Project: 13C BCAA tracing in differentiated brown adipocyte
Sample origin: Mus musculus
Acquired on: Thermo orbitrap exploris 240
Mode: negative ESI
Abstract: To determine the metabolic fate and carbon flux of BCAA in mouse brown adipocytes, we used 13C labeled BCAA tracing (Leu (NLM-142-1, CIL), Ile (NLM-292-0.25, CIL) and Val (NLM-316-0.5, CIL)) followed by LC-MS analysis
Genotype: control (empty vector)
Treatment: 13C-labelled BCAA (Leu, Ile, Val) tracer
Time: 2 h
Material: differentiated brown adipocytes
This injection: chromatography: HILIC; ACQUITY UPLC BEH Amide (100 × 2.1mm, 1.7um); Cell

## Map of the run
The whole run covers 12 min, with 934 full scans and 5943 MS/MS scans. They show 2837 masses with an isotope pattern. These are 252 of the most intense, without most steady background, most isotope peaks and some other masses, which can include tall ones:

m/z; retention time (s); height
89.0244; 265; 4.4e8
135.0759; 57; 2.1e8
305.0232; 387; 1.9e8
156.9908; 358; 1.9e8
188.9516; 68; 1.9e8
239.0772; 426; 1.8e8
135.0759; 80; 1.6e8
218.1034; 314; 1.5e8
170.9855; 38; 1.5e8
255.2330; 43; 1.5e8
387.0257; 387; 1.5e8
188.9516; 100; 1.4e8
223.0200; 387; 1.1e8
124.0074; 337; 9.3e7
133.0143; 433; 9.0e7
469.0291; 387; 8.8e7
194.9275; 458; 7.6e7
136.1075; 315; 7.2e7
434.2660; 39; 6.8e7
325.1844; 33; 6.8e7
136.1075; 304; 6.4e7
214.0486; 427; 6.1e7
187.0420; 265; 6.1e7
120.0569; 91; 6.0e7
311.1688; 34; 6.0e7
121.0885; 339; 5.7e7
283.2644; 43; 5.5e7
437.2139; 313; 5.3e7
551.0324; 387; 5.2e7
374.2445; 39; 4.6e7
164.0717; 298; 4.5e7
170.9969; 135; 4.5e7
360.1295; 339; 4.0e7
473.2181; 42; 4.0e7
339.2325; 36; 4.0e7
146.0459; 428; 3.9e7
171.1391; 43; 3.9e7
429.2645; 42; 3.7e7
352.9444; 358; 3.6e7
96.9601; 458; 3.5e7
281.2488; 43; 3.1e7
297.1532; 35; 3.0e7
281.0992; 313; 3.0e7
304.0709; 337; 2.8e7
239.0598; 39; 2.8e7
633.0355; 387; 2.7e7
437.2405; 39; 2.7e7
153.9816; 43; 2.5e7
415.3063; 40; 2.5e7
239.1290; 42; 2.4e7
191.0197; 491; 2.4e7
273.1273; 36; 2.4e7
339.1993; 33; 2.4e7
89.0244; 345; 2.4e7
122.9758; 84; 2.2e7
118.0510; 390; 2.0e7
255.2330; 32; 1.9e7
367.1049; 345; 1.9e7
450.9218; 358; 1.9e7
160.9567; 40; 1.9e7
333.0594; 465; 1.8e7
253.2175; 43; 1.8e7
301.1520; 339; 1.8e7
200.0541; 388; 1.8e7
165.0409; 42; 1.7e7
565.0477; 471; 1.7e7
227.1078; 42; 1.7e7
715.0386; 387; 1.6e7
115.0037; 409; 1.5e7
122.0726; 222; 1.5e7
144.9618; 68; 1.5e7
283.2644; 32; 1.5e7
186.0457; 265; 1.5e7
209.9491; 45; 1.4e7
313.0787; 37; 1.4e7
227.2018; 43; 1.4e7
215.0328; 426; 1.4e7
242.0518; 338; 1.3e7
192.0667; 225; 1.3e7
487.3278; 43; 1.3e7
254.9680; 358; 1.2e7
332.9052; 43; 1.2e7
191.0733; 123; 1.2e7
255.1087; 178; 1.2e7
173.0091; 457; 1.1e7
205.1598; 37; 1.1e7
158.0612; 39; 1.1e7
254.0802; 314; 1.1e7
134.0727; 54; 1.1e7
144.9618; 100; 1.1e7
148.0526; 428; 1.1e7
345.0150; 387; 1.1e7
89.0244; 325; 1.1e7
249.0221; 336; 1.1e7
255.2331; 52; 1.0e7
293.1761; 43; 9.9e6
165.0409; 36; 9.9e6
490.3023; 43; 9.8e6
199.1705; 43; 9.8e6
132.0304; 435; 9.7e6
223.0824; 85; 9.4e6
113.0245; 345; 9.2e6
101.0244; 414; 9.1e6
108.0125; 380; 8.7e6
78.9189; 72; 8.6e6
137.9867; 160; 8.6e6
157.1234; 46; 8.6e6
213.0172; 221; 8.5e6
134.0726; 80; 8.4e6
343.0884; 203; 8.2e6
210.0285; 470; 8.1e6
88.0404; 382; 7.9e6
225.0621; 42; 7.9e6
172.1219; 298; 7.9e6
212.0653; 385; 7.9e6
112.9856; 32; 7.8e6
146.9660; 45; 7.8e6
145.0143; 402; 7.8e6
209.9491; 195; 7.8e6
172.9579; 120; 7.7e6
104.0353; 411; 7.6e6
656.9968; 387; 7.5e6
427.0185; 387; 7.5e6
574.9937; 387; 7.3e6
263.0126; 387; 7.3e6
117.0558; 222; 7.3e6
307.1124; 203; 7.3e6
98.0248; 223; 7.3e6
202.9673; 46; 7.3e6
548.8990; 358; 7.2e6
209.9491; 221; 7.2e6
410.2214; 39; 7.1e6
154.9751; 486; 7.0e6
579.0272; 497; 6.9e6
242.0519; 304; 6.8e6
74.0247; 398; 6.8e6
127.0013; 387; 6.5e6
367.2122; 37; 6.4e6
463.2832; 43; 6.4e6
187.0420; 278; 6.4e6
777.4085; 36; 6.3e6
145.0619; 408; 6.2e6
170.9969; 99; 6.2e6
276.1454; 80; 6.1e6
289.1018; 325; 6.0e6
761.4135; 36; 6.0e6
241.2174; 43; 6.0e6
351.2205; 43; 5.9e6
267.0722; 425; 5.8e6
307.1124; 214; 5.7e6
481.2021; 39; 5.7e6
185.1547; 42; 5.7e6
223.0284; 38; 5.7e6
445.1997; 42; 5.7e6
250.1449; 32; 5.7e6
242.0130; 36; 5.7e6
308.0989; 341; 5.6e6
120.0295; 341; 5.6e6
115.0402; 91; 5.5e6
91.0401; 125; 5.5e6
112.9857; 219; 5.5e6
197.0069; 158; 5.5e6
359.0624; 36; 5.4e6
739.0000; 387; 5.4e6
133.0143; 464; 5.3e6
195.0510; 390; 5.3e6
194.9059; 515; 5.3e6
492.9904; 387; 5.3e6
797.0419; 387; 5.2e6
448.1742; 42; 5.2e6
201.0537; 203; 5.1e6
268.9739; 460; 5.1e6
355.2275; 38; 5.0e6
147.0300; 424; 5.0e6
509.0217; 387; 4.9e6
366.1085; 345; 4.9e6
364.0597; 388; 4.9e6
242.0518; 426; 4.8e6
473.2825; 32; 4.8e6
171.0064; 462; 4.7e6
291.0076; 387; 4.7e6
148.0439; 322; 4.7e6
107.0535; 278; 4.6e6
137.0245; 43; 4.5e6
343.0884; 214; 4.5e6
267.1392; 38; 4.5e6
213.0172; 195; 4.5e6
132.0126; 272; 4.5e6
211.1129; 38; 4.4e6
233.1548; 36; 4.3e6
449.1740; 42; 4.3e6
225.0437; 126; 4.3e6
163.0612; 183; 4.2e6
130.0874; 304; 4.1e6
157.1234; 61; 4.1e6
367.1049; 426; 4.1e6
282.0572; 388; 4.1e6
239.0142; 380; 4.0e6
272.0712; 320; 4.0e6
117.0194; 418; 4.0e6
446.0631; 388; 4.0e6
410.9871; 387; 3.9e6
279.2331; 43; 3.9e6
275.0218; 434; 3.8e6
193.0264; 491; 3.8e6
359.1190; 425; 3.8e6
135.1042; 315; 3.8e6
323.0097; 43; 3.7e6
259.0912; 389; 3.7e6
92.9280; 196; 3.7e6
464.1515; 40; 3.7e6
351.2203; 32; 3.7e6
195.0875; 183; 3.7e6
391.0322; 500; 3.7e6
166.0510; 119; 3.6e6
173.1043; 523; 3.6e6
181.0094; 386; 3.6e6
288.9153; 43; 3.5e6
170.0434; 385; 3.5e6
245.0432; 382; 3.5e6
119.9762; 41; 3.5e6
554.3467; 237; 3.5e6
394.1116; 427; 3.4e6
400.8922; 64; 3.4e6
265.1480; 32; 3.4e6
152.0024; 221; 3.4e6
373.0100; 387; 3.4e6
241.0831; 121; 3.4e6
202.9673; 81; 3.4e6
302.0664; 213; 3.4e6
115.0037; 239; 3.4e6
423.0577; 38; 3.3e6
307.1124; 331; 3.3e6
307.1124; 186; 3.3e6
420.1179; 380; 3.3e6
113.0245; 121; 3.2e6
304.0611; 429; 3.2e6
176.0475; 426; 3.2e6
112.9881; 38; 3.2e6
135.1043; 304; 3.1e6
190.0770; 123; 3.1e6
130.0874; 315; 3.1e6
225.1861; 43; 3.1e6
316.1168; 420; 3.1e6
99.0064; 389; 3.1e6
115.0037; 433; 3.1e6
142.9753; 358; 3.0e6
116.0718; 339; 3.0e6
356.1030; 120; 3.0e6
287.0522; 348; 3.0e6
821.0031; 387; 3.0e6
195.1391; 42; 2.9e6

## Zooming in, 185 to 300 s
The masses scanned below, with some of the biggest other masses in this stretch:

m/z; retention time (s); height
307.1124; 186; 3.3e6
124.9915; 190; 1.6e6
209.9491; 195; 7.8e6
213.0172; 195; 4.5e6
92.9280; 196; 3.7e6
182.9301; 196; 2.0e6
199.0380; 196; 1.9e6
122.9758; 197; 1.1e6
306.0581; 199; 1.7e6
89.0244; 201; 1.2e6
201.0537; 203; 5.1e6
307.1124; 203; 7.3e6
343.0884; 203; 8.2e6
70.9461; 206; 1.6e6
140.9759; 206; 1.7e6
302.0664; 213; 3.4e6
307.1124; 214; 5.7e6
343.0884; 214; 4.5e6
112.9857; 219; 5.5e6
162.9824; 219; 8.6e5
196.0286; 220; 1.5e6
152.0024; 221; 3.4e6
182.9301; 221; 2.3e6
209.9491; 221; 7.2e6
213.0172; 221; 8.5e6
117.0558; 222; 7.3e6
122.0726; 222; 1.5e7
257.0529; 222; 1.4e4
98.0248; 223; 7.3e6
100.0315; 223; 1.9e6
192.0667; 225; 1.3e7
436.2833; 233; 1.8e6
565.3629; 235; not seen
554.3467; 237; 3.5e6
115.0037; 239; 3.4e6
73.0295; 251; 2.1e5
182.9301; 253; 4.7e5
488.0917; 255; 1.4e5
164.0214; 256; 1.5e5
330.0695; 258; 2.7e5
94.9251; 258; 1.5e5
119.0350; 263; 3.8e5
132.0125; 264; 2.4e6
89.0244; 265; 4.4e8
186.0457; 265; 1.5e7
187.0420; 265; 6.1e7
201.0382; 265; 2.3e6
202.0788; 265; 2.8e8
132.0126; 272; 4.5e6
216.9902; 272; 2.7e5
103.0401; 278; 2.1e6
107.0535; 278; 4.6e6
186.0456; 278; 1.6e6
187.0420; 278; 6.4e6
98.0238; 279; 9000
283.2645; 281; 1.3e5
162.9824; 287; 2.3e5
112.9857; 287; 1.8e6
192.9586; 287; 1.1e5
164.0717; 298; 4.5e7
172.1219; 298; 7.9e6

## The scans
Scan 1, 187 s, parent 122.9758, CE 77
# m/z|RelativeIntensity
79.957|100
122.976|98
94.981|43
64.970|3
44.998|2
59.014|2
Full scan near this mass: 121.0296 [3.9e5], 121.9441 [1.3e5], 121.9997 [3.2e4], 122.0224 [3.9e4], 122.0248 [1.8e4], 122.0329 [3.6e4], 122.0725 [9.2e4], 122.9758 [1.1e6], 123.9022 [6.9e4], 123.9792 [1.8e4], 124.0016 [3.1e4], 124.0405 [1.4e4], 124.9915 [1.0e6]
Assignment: Likely formula C2H4O4S ([M-H]-, ion C2H3O4S-). Likely class: Organic sulfonic acids and derivatives.
Peaks:
- 94.981 CH3O3S- (loss of CO)
- 122.976 precursor
Ranked candidates for C2H4O4S [M-H]-:
- Sulfoacetaldehyde, O=CCS(=O)(=O)O: 0.48
- oxirane-2-sulfonic acid, O=S(=O)(O)C1CO1: 0.04
- none of these: 0.48

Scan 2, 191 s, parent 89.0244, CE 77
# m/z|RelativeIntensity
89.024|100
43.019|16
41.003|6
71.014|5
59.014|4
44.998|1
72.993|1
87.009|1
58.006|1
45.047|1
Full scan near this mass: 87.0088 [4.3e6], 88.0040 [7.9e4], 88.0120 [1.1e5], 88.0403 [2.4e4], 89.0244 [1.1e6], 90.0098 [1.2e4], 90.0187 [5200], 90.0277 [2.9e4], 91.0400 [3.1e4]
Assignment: The ion is C3H5O3-. May be an in-source fragment.
Peaks:
- 41.003 C2HO- (loss of CH4O2)
- 43.019 C2H3O- (loss of CH2O2)
- 44.998 CHO2- (loss of C2H4O)
- 59.014 C2H3O2- (loss of CH2O)
- 71.014 C3H3O2- (loss of H2O)
- 72.993 C2HO3- (loss of CH4)
- 89.024 precursor

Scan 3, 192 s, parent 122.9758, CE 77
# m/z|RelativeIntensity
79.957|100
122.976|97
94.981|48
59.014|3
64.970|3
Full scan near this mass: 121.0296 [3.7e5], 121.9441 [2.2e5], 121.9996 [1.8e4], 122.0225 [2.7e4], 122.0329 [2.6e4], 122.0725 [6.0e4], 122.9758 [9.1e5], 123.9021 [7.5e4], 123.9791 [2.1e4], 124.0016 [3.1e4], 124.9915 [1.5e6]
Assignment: Likely formula C2H4O4S ([M-H]-, ion C2H3O4S-).
Peaks:
- 94.981 CH3O3S- (loss of CO)
- 122.976 precursor
Ranked candidates for C2H4O4S [M-H]-:
- Sulfoacetaldehyde, O=CCS(=O)(=O)O: 0.48
- oxirane-2-sulfonic acid, O=S(=O)(O)C1CO1: 0.04
- none of these: 0.48

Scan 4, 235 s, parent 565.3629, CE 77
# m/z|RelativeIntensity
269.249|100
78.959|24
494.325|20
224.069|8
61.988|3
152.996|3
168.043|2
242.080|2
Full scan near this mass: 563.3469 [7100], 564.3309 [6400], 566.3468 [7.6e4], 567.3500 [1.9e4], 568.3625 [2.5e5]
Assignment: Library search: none. Candidate ion formulas, none certain: C27H54N2O8P- 0.70. Assuming C27H54N2O8P-: assigned ions: 494.325 C24H49NO7P-, 269.249 C17H33O2-, 224.069 C7H15NO5P-, 78.959 O3P-.

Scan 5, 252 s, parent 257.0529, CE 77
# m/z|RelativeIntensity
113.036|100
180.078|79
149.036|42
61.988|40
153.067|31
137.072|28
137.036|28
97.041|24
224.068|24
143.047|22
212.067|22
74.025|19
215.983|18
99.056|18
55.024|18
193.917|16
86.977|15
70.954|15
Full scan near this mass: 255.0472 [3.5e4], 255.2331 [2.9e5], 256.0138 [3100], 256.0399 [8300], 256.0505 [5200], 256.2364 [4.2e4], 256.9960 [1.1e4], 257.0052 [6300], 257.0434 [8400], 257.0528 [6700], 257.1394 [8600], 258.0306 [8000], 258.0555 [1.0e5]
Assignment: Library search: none. No confident formula. Fragments with one fitting formula: 153.067 C7H9N2O2-, 137.072 C7H9N2O-, 113.036 C4H5N2O2-, 99.056 C4H7N2O-, 97.041 C4H5N2O-, 74.025 C2H4NO2-. Often a marker: 74.025 (glycinate); isomers are possible. The spectrum may be mixed.

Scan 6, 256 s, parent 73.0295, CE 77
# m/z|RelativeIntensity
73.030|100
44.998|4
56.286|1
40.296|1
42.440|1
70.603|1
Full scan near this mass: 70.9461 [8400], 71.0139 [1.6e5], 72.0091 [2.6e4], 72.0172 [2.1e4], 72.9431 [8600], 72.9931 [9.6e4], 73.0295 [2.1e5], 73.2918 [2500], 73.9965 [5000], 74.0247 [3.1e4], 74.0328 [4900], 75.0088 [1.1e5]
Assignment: The ion is C3H5O2-. A better scan would help confirm this.

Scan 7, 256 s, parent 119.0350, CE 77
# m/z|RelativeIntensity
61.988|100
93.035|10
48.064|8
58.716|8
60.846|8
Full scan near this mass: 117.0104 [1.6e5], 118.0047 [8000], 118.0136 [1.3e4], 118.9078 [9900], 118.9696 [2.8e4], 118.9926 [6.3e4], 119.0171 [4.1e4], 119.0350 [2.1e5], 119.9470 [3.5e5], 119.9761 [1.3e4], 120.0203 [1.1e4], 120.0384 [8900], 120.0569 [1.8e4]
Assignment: The ion is C4H7O4-. Some main peaks are unassigned, so the spectrum may be mixed.

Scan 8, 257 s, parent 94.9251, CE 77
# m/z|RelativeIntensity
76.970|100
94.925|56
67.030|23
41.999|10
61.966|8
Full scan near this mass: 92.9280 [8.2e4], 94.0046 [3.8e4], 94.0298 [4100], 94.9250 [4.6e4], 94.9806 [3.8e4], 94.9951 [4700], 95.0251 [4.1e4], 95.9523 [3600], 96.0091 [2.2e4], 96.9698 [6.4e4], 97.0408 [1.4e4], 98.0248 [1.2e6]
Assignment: Likely inorganic or metal-containing ion. A better scan would help confirm this. The spectrum may be mixed.

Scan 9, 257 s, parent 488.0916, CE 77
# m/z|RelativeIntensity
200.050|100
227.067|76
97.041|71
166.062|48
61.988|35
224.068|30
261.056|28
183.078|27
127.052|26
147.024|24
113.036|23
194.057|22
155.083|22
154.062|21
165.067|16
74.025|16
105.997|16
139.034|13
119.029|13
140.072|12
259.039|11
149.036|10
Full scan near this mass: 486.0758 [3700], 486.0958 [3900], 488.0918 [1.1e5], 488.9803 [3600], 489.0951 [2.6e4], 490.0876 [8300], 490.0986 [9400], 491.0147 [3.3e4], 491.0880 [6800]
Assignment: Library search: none. Candidate ion formulas, none certain: C17H22N5O8S2- 0.22. Fragments with one fitting formula: 155.083 C7H11N2O2-, 154.062 C6H8N3O2-, 140.072 C7H10NO2-, 127.052 C5H7N2O2-, 113.036 C4H5N2O2-, 97.041 C4H5N2O-, 74.025 C2H4NO2-. Often a marker: 74.025 (glycinate); isomers are possible.

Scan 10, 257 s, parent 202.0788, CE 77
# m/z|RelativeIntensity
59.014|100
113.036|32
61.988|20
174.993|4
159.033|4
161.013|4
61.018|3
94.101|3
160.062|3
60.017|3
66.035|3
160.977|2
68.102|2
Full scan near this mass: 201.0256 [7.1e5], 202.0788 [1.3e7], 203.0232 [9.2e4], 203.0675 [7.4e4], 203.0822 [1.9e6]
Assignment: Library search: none. No confident formula.

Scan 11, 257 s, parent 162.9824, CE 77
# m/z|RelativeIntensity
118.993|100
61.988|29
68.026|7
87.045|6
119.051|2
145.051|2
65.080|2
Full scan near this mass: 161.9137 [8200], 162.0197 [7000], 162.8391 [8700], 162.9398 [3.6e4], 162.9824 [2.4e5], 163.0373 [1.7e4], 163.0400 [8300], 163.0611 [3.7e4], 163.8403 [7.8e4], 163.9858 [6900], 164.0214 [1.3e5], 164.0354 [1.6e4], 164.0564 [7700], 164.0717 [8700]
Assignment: Best ion formula, uncertain: C3F5O2-.
Peaks:
- 118.993 C2F5- (loss of CO2)

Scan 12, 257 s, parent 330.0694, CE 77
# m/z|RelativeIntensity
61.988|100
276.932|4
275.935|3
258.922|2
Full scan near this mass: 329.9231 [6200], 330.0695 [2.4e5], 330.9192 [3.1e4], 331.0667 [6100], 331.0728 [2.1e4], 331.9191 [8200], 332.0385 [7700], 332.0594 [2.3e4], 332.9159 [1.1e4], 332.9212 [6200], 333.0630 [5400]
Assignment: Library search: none. No confident formula.

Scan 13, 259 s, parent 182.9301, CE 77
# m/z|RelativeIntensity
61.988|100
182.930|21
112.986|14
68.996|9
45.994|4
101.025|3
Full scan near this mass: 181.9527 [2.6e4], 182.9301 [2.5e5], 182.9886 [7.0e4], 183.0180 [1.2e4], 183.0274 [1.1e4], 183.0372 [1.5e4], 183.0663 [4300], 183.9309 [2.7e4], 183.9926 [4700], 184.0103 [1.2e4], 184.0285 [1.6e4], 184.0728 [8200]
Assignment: Likely inorganic or metal-containing ion.

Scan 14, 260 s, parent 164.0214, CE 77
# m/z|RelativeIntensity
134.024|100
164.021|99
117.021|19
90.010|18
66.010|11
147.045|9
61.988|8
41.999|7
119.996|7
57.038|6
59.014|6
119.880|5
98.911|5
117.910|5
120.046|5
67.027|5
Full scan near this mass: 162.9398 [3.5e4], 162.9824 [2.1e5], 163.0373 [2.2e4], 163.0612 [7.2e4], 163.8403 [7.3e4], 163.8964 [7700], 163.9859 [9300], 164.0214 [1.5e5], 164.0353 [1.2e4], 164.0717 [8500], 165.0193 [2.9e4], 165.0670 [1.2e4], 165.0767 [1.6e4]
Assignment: The ion is C5H2N5O2-.

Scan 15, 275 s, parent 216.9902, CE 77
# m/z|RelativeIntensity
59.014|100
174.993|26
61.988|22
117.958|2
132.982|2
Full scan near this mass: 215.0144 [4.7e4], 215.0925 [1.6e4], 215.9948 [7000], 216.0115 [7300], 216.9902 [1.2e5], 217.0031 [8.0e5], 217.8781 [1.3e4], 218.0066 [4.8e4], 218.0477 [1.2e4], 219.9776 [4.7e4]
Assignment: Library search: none. Candidate ion formulas, none certain: C7H6O6P- 0.20. Fragments with one fitting formula: 59.014 C2H3O2-. The spectrum may be mixed.

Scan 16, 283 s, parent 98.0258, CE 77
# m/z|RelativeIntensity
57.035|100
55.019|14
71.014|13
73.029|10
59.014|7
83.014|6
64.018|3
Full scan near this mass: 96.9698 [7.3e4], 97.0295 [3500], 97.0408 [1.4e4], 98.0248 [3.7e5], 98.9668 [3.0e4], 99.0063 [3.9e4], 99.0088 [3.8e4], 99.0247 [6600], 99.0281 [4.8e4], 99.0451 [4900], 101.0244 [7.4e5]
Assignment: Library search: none. No confident formula. Precursor loses HCN to 71.014, HNCO to 55.019. Fragments with one fitting formula: 83.014 C4H3O2-, 71.014 C3H3O2-, 55.019 C3H3O-.

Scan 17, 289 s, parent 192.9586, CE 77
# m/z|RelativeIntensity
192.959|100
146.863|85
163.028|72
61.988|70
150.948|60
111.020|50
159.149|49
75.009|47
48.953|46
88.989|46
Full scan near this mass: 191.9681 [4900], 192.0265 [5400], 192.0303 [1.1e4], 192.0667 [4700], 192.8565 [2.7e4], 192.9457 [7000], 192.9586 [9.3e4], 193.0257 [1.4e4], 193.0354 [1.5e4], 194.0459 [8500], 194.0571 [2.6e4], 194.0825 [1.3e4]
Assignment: Likely inorganic or metal-containing ion. A better scan would help confirm this.

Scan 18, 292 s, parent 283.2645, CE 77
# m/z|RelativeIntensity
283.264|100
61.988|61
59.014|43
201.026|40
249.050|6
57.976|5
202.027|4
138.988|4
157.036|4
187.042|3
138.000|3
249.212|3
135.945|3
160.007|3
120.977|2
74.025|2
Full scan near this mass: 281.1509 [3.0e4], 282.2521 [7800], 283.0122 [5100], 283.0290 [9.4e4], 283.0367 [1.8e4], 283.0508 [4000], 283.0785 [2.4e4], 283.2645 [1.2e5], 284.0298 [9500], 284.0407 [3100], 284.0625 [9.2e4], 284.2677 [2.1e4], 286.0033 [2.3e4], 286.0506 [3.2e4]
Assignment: Best ion formula, uncertain: C18H35O2-. The spectrum may be mixed.

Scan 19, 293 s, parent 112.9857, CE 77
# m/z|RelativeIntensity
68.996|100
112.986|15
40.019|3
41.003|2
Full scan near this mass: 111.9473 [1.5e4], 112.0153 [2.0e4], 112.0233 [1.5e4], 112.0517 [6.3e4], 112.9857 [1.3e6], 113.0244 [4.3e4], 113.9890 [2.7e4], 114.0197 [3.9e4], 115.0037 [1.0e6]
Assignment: [M-H]- of C2HF3O2, probably Trifluoroacetic acid, O=C(O)C(F)(F)F. Likely class: Carboxylic acids and derivatives.
Peaks:
- 68.996 CF3- (loss of CO2)
- 112.986 precursor
Ranked candidates for C2HF3O2 [M-H]-:
- Trifluoroacetic acid, O=C(O)C(F)(F)F: 0.82
- none of these: 0.18

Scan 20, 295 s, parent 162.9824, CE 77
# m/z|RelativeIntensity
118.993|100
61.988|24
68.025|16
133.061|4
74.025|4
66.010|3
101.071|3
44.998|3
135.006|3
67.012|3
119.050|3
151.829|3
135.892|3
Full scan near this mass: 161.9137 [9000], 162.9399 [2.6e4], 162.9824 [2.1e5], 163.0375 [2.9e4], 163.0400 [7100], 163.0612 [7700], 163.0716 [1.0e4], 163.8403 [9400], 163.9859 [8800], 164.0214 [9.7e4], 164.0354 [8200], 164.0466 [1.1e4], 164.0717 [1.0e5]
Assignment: Best ion formula, uncertain: C3F5O2-.
Peaks:
- 118.993 C2F5- (loss of CO2)

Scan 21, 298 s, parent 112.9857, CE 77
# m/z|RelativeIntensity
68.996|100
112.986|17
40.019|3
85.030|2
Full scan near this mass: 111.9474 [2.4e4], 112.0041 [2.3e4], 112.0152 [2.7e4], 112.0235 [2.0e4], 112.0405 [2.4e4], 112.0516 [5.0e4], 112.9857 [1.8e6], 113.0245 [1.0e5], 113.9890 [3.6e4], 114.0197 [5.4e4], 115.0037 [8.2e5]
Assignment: [M-H]- of C2HF3O2, probably Trifluoroacetic acid, O=C(O)C(F)(F)F. Likely class: Carboxylic acids and derivatives.
Peaks:
- 68.996 CF3- (loss of CO2)
- 112.986 precursor
Ranked candidates for C2HF3O2 [M-H]-:
- Trifluoroacetic acid, O=C(O)C(F)(F)F: 0.82
- none of these: 0.18

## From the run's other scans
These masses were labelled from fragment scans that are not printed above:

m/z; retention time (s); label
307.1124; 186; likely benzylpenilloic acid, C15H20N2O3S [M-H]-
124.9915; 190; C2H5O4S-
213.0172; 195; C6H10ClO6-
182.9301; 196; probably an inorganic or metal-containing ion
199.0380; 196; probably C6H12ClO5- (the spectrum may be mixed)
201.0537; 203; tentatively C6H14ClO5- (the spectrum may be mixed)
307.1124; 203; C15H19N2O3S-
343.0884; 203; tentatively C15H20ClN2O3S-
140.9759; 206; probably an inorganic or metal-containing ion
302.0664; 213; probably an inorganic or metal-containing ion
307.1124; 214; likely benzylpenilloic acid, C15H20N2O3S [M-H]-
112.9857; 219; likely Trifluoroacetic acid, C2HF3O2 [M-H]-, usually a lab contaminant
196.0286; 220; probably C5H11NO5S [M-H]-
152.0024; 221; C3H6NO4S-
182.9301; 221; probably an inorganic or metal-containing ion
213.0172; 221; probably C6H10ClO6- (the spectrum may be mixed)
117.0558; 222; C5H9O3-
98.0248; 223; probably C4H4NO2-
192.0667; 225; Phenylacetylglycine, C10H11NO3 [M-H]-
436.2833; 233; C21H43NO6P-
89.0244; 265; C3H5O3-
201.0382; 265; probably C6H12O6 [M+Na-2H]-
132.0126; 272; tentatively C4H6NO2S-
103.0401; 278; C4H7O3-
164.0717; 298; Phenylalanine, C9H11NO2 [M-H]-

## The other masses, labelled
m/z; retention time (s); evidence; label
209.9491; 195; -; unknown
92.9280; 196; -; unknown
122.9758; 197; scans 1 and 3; probably C2H4O4S [M-H]-
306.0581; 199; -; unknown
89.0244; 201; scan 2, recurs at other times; C3H5O3- (perhaps background, or a peak's tail)
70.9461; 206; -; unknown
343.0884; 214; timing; probably [M+Cl]- of the molecule that gives 307.1124 (likely benzylpenilloic acid)
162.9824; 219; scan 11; tentatively C3F5O2-
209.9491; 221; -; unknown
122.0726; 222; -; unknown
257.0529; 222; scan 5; unknown
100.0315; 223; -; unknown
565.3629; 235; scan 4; unknown
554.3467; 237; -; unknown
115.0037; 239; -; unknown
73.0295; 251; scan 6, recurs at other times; probably C3H5O2- (perhaps background, or a peak's tail)
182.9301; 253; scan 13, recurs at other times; probably an inorganic or metal-containing ion (perhaps background, or a peak's tail)
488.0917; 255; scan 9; unknown
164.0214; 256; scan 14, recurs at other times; probably C5H2N5O2- (perhaps background, or a peak's tail)
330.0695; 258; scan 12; unknown
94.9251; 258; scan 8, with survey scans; probably an isotope peak of 92.9280
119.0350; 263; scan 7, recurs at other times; probably C4H7O4- (the spectrum may be mixed) (perhaps background, or a peak's tail)
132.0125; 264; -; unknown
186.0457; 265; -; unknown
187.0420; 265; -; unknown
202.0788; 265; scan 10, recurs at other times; unknown (perhaps background, or a peak's tail)
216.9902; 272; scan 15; unknown
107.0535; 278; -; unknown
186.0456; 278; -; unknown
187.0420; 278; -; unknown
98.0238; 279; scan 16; unknown
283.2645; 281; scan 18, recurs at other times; tentatively C18H35O2- (the spectrum may be mixed) (perhaps background, or a peak's tail)
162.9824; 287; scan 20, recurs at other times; tentatively C3F5O2- (perhaps background, or a peak's tail)
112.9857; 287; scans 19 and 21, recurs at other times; likely Trifluoroacetic acid, C2HF3O2 [M-H]-, usually a lab contaminant (perhaps background, or a peak's tail)
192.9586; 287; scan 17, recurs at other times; probably an inorganic or metal-containing ion (perhaps background, or a peak's tail)
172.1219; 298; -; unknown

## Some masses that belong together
- At 214 s, 2 masses probably come from one molecule, likely benzylpenilloic acid (C15H20N2O3S): 307.1124 [M-H]- and 343.0884 [M+Cl]-.